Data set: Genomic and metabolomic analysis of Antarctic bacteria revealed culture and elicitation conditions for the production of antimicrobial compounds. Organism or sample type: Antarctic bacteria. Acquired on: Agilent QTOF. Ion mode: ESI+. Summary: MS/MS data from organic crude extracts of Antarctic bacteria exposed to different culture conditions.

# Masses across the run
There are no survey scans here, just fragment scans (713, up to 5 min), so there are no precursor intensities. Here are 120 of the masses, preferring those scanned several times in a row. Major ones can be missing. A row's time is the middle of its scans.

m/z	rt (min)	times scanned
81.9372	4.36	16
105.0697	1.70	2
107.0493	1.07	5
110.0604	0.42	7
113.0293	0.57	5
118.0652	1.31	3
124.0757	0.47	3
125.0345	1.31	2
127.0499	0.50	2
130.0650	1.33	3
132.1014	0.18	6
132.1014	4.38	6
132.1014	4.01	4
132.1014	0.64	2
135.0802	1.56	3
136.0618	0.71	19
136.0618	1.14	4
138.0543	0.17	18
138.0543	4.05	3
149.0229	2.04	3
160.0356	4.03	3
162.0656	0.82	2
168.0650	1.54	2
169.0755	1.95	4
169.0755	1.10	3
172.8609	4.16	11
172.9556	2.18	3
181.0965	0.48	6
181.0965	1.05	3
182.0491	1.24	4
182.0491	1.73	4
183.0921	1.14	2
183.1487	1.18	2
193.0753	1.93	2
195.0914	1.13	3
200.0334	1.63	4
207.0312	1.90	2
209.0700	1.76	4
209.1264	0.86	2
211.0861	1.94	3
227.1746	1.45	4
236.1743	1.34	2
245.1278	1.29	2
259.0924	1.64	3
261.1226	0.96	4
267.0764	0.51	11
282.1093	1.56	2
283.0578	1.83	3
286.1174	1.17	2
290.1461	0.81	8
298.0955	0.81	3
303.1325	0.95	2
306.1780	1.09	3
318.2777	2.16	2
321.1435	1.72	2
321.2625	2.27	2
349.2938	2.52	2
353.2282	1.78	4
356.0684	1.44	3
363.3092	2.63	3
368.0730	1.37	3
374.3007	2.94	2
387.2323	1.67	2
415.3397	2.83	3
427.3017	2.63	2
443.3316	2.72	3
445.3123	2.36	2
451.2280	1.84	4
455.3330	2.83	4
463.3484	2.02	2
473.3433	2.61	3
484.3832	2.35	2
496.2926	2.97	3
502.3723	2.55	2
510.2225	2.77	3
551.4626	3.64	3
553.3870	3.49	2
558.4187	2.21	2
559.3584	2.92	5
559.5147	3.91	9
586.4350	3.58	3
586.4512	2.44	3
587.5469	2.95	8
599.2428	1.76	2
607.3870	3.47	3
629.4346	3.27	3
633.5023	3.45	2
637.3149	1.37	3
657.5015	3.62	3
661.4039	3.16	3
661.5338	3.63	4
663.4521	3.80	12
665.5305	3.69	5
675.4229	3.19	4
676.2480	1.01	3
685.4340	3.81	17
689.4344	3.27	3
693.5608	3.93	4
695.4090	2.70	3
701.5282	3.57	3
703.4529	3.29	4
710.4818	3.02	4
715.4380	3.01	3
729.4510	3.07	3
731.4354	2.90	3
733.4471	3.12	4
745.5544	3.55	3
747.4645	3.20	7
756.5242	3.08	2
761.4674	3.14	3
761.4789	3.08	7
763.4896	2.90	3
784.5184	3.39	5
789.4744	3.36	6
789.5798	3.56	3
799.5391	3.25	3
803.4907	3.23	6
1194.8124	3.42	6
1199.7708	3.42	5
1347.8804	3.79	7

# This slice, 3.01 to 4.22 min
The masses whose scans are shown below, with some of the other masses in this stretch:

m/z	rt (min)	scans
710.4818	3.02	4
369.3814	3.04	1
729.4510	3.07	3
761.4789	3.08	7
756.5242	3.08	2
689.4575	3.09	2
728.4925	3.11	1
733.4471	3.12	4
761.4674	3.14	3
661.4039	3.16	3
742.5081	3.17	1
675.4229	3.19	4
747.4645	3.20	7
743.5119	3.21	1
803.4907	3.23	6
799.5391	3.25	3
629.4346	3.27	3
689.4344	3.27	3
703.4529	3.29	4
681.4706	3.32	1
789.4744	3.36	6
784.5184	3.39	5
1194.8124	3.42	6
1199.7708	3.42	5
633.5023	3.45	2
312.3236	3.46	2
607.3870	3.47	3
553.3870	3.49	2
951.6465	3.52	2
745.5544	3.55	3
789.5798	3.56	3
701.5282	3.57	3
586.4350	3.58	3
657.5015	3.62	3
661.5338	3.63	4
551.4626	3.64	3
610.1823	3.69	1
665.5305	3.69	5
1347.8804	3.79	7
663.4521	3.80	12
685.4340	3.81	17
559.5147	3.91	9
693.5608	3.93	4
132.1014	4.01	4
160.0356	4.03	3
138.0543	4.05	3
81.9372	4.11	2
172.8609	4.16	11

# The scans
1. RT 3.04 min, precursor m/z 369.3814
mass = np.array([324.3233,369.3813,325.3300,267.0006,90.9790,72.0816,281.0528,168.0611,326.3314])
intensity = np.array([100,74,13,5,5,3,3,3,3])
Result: Likely Stearamidopropyl dimethylamine, CCCCCCCCCCCCCCCCCC(=O)NCCCN(C)C or a close isomer (C23H48N2O, [M+H]+). Likely class: Fatty Acyls.
Annotated peaks:
  324.3233 C21H42NO+ loss of C2H7N
  369.3813 C23H49N2O+ precursor

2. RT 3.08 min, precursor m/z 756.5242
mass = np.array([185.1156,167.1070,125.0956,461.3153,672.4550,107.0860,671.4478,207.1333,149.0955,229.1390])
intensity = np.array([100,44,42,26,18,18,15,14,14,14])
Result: Ion formula C41H74NO11+; adduct and structure open.
Annotated peaks:
  107.0860 C8H11+
  125.0956 C8H13O+
  149.0955 C10H13O+
  167.1070 C10H15O2+
  185.1156 C10H17O3+
  671.4478 C40H63O8+

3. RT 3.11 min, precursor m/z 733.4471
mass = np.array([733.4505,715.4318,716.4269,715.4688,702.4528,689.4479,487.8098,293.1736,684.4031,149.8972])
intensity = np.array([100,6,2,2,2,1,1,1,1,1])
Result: Neutral losses: H2O to 715.4318.

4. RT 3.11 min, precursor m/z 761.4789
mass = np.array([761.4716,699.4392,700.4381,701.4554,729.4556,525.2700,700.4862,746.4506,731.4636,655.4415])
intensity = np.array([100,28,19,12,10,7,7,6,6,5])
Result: [M+Na]+ of C41H70O11; a weak lead is COCC1(O)OC(C2CC(C)C(C3(C)CCC(C4(C)CC(C)C5(OC(CC6CCC(C)C(C(C)C(=O)O)O6)CC(OC)C5C)O4)O3)O2)C(C)CC1C or something close to it. This ion alone may not settle the call.
Annotated peaks:
  701.4554 C39H66NaO9+ loss of C2H4O2
  729.4556 C40H66NaO10+ loss of CH4O
  731.4636 C40H68NaO10+ loss of CH2O
  761.4716 C41H70NaO11+ precursor

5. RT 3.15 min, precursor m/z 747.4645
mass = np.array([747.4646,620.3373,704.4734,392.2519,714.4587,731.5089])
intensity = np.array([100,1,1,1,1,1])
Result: Ion formula probably C40H68NaO11+. This scan alone may not settle the call.

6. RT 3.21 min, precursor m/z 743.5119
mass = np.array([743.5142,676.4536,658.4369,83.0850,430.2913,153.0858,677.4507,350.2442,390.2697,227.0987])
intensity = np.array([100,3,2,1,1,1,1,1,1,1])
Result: Ion formula probably C40H72NO11+. What was isolated is the M+1 isotope of that ion.

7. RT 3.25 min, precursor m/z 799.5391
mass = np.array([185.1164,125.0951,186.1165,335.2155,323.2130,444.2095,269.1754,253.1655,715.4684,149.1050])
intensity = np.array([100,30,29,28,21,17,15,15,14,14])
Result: Ion formula probably C43H76NO12+. What was isolated is the M+1 isotope of that ion.

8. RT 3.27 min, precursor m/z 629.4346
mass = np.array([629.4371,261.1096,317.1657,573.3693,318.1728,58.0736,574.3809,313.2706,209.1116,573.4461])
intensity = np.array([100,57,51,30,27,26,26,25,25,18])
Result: Neutral losses: C4H8 to 573.3693.

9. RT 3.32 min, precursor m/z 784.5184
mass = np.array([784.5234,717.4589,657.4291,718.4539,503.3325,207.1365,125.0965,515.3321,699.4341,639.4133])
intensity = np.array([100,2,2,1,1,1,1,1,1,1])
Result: Ion formula probably C42H74NO12+. This scan alone may not settle the call.
Annotated peaks:
  125.0965 C8H13O+
  207.1365 C13H19O2+
  503.3325 C30H47O6+
  639.4133 C35H59O10+
  657.4291 C39H61O8+
  699.4341 C37H63O12+ loss of C5H11N
  717.4589 C41H65O10+
  718.4539 C40H64NO10+
  784.5234 C42H74NO12+ precursor

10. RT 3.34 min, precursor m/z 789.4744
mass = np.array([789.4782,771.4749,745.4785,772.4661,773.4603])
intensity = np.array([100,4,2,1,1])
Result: Ion formula C42H70NaO12+; adduct and structure open. This scan alone may not settle the call.

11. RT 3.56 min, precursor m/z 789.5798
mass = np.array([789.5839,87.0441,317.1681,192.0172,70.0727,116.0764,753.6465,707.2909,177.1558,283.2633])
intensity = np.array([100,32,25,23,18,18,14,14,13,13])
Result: Fragments with one fitting formula: 87.0441 C4H7O2+.

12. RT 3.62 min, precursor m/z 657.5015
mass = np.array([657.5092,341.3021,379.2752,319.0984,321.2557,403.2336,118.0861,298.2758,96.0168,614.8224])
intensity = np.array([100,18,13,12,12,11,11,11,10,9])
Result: Fragments with one fitting formula: 118.0861 C5H12NO2+.

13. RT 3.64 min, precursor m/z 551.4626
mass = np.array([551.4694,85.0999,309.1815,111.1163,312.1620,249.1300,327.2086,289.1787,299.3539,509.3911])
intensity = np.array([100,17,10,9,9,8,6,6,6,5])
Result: Fragments with one fitting formula: 111.1163 C8H15+, 85.0999 C6H13+.

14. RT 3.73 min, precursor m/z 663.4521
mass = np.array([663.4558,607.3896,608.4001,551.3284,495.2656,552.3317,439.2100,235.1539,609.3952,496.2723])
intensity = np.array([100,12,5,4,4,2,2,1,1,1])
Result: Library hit: Tris(2,4-di-tert-butylphenyl)phosphate; C42H63O4P; [M+H]+; CC(C)(C)c1ccc(OP(=O)(Oc2ccc(C(C)(C)C)cc2C(C)(C)C)Oc2ccc(C(C)(C)C)cc2C(C)(C)C)c(C(C)(C)C)c1. Compound class: Organic phosphoric acids and derivatives.
Annotated peaks:
  495.2656 C30H40O4P+
  551.3284 C34H48O4P+
  607.3896 C38H56O4P+ loss of C4H8
  663.4558 C42H64O4P+ precursor

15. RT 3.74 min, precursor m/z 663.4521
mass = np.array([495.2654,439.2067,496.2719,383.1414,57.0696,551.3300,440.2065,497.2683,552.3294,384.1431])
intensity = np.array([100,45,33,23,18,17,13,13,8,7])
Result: [M+H]+ of C42H63O4P, probably Tris(2,4-di-tert-butylphenyl)phosphate, CC(C)(C)c1ccc(OP(=O)(Oc2ccc(C(C)(C)C)cc2C(C)(C)C)Oc2ccc(C(C)(C)C)cc2C(C)(C)C)c(C(C)(C)C)c1. Likely class: Organic phosphoric acids and derivatives.
Candidates for C42H63O4P [M+H]+, with the chance of each:
  Tris(2,4-di-tert-butylphenyl)phosphate, CC(C)(C)c1ccc(OP(=O)(Oc2ccc(C(C)(C)C)cc2C(C)(C)C)Oc2ccc(C(C)(C)C)cc2C(C)(C)C)c(C(C)(C)C)c1 (0.83)
  not listed (0.17)
Annotated peaks:
  57.0696 C4H9+ (piece *C(C)(C)C)
  383.1414 C22H24O4P+
  495.2654 C30H40O4P+
  551.3300 C34H48O4P+

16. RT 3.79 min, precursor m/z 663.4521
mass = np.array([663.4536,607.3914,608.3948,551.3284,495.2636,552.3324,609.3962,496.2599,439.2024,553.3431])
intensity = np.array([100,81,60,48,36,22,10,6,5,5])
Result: Tentative: Tris(2,4-di-tert-butylphenyl)phosphate (C42H63O4P, [M+H]+), CC(C)(C)c1ccc(OP(=O)(Oc2ccc(C(C)(C)C)cc2C(C)(C)C)Oc2ccc(C(C)(C)C)cc2C(C)(C)C)c(C(C)(C)C)c1, or a close isomer. Belongs to Organic phosphoric acids and derivatives.
Annotated peaks:
  439.2024 C26H32O4P+
  495.2636 C30H40O4P+
  551.3284 C34H48O4P+
  607.3914 C38H56O4P+ loss of C4H8
  663.4536 C42H64O4P+ precursor

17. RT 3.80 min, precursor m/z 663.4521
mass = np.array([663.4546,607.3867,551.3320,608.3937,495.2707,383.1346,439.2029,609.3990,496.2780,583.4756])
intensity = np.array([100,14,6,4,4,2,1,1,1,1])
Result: [M+H]+ of Tris(2,4-di-tert-butylphenyl)phosphate (C42H63O4P); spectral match. c1(C(C)(C)C)cc(C(C)(C)C)ccc1OP(=O)(Oc1ccc(C(C)(C)C)cc1C(C)(C)C)Oc1ccc(C(C)(C)C)cc1C(C)(C)C A positional isomer or stereoisomer could give the same spectrum. Belongs to Organic phosphoric acids and derivatives.
Annotated peaks:
  439.2029 C26H32O4P+
  551.3320 C34H48O4P+
  607.3867 C38H56O4P+ loss of C4H8
  663.4546 C42H64O4P+ precursor

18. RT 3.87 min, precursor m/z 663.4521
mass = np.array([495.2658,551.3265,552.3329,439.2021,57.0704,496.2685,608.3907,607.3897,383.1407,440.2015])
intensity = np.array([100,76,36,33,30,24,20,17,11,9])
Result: Formula C42H63O4P, ion [M+H]+. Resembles Tris(2,4-di-tert-butylphenyl)phosphate (CC(C)(C)c1ccc(OP(=O)(Oc2ccc(C(C)(C)C)cc2C(C)(C)C)Oc2ccc(C(C)(C)C)cc2C(C)(C)C)c(C(C)(C)C)c1) but not peak for peak; possibly an isomer. Belongs to Organic phosphoric acids and derivatives.
Annotated peaks:
  383.1407 C22H24O4P+
  439.2021 C26H32O4P+
  495.2658 C30H40O4P+
  551.3265 C34H48O4P+
  607.3897 C38H56O4P+ loss of C4H8

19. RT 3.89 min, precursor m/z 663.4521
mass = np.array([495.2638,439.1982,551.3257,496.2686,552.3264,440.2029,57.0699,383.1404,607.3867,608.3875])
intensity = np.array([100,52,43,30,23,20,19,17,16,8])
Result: Tris(2,4-di-tert-butylphenyl)phosphate, C42H63O4P, [M+H]+, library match (level 2). SMILES C(C)(C)(C)c1ccc(OP(=O)(Oc2ccc(C(C)(C)C)cc2C(C)(C)C)Oc2ccc(C(C)(C)C)cc2C(C)(C)C)c(C(C)(C)C)c1.
Annotated peaks:
  383.1404 C22H24O4P+
  495.2638 C30H40O4P+
  551.3257 C34H48O4P+
  607.3867 C38H56O4P+ loss of C4H8

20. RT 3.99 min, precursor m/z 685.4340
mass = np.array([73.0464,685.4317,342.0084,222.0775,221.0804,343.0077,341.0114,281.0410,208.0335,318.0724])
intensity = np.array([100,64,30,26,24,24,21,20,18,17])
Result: This mass peaks at the same time as that of scan 14, and together they fit one molecule, C42H63O4P, as [M+H]+ there and [M+Na]+ here. So this ion is probably C42H63NaO4P+.

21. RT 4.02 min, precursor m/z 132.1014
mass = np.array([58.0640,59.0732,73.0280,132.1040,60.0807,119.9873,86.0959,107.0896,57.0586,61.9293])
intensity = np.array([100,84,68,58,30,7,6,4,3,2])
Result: Candidate ion formulas, none certain: C6H14NO2+, score 0.77. Top candidate: [M+H]+ of C6H13NO2. Under C6H14NO2+: peaks explained: 86.0959 C5H12N+, 73.0280 C3H5O2+, 60.0807 C3H10N+, 58.0640 C3H8N+. Neutral losses: C3H9N to 73.0280.

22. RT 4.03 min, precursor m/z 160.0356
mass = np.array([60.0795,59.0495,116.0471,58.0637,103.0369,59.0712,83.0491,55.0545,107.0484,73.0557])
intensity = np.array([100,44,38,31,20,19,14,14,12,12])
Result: Ion formula probably C7H7NNaO2+. This scan alone may not settle the call. Some main peaks are unassigned, so the spectrum may be mixed.

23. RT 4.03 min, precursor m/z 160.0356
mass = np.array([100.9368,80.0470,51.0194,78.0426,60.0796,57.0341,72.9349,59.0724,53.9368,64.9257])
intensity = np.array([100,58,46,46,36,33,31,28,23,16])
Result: Ion formula probably C7H7NNaO2+. This scan alone may not settle the call. Some main peaks are unassigned, so the spectrum may be mixed.

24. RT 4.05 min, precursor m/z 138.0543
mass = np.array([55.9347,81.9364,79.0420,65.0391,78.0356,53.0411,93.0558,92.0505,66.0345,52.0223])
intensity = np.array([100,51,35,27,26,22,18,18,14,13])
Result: Ion formula C7H8NO2+; adduct and structure open. Some main peaks are unassigned, so the spectrum may be mixed.

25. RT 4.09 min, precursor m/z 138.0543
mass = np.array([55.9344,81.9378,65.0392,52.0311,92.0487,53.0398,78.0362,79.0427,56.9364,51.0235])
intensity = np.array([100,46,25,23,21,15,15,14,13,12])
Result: Ion formula C7H8NO2+; adduct and structure open. Some main peaks are unassigned, so the spectrum may be mixed.

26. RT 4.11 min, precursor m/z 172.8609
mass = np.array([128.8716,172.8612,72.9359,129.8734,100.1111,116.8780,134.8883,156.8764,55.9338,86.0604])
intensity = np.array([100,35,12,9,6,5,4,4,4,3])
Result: Reads as inorganic or metal-containing ion.

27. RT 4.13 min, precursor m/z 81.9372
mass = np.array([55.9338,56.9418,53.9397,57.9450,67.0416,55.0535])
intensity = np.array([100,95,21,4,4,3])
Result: Reads as inorganic or metal-containing ion.

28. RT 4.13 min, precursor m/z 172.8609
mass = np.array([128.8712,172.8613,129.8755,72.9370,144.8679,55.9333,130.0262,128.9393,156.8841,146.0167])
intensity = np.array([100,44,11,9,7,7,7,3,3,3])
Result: Reads as inorganic or metal-containing ion.

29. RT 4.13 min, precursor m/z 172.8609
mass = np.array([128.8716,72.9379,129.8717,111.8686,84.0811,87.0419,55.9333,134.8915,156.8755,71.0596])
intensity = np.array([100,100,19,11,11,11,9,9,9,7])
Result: Reads as inorganic or metal-containing ion.

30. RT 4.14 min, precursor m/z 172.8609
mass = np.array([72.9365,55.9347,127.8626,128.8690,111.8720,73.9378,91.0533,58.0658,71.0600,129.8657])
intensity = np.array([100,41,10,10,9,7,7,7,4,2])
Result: Reads as inorganic or metal-containing ion.

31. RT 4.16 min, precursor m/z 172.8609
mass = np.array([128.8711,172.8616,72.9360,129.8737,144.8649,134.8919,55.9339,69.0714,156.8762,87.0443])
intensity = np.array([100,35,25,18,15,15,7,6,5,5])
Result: Reads as inorganic or metal-containing ion.

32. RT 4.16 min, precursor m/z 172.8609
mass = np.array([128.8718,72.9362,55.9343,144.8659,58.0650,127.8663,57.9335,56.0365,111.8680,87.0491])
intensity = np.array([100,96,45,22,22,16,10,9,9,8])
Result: Reads as inorganic or metal-containing ion.

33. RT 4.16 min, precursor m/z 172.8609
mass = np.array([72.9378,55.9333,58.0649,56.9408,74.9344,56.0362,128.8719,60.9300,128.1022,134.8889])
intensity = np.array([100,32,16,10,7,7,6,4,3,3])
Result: Reads as inorganic or metal-containing ion.

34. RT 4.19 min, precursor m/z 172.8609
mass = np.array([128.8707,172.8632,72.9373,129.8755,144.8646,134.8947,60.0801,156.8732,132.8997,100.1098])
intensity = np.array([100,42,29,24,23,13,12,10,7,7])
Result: Reads as inorganic or metal-containing ion.

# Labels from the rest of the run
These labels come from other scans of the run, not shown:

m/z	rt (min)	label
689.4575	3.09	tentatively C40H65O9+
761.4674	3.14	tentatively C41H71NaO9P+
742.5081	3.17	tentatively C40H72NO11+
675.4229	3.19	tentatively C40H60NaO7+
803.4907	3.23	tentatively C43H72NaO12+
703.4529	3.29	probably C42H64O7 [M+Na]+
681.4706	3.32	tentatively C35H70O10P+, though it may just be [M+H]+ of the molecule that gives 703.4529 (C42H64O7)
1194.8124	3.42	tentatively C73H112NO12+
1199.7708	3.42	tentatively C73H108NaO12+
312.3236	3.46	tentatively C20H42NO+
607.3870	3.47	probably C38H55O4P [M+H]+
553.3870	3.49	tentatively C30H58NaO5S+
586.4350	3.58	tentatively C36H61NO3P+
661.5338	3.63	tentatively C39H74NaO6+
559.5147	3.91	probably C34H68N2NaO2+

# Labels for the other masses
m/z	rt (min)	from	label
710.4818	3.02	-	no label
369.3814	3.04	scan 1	likely Stearamidopropyl dimethylamine or an isomer, C23H48N2O [M+H]+, usually a lab contaminant
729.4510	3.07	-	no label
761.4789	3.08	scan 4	tentatively COCC1(O)OC(C2CC(C)C(C3(C)CCC(C4(C)CC(C)C5(OC(CC6CCC(C)C(C(C)C(=O)O)O6)CC(OC)C5C)O4)O3)O2)C(C)CC1C or an isomer, C41H70O11 [M+Na]+
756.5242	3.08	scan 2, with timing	probably [M+NH4]+ of the molecule that gives 761.4789 (C41H70O11)
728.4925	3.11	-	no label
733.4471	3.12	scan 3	no label
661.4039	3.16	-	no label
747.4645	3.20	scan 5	tentatively C40H68NaO11+
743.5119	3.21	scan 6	perhaps an isotope peak of C40H72NO11+
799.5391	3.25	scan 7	perhaps an isotope peak of C43H76NO12+
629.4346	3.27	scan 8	no label
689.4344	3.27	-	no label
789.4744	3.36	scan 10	probably C42H70NaO12+
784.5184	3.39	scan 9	tentatively C42H74NO12+
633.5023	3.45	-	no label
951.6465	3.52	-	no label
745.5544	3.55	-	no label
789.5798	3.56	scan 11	no label
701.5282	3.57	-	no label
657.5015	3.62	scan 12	no label
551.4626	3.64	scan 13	no label
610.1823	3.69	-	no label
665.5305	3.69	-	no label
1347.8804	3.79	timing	probably [2M+Na]+ of the molecule that gives 663.4521 (putatively Tris(2,4-di-tert-butylphenyl)phosphate), usually a lab contaminant
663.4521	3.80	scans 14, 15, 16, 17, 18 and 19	putatively Tris(2,4-di-tert-butylphenyl)phosphate, C42H63O4P [M+H]+, usually a lab contaminant
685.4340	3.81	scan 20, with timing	probably [M+Na]+ of the molecule that gives 663.4521 (putatively Tris(2,4-di-tert-butylphenyl)phosphate), usually a lab contaminant
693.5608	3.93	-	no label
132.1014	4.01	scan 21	no label
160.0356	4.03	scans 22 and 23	tentatively C7H7NNaO2+ (the spectrum may be mixed)
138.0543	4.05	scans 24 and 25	probably C7H8NO2+ (the spectrum may be mixed)
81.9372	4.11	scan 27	probably an inorganic or metal-containing ion
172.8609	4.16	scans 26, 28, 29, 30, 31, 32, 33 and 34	probably an inorganic or metal-containing ion

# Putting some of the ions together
- At 3.08 min, 2 masses probably come from one molecule, tentatively COCC1(O)OC(C2CC(C)C(C3(C)CCC(C4(C)CC(C)C5(OC(CC6CCC(C)C(C(C)C(=O)O)O6)CC(OC)C5C)O4)O3)O2)C(C)CC1C or an isomer (C41H70O11): 761.4789 [M+Na]+ and 756.5242 [M+NH4]+.
- At 3.80 min, 3 masses probably come from one molecule, putatively Tris(2,4-di-tert-butylphenyl)phosphate (C42H63O4P), usually a lab contaminant: 663.4521 [M+H]+, 685.4340 [M+Na]+ and 1347.8804 [2M+Na]+.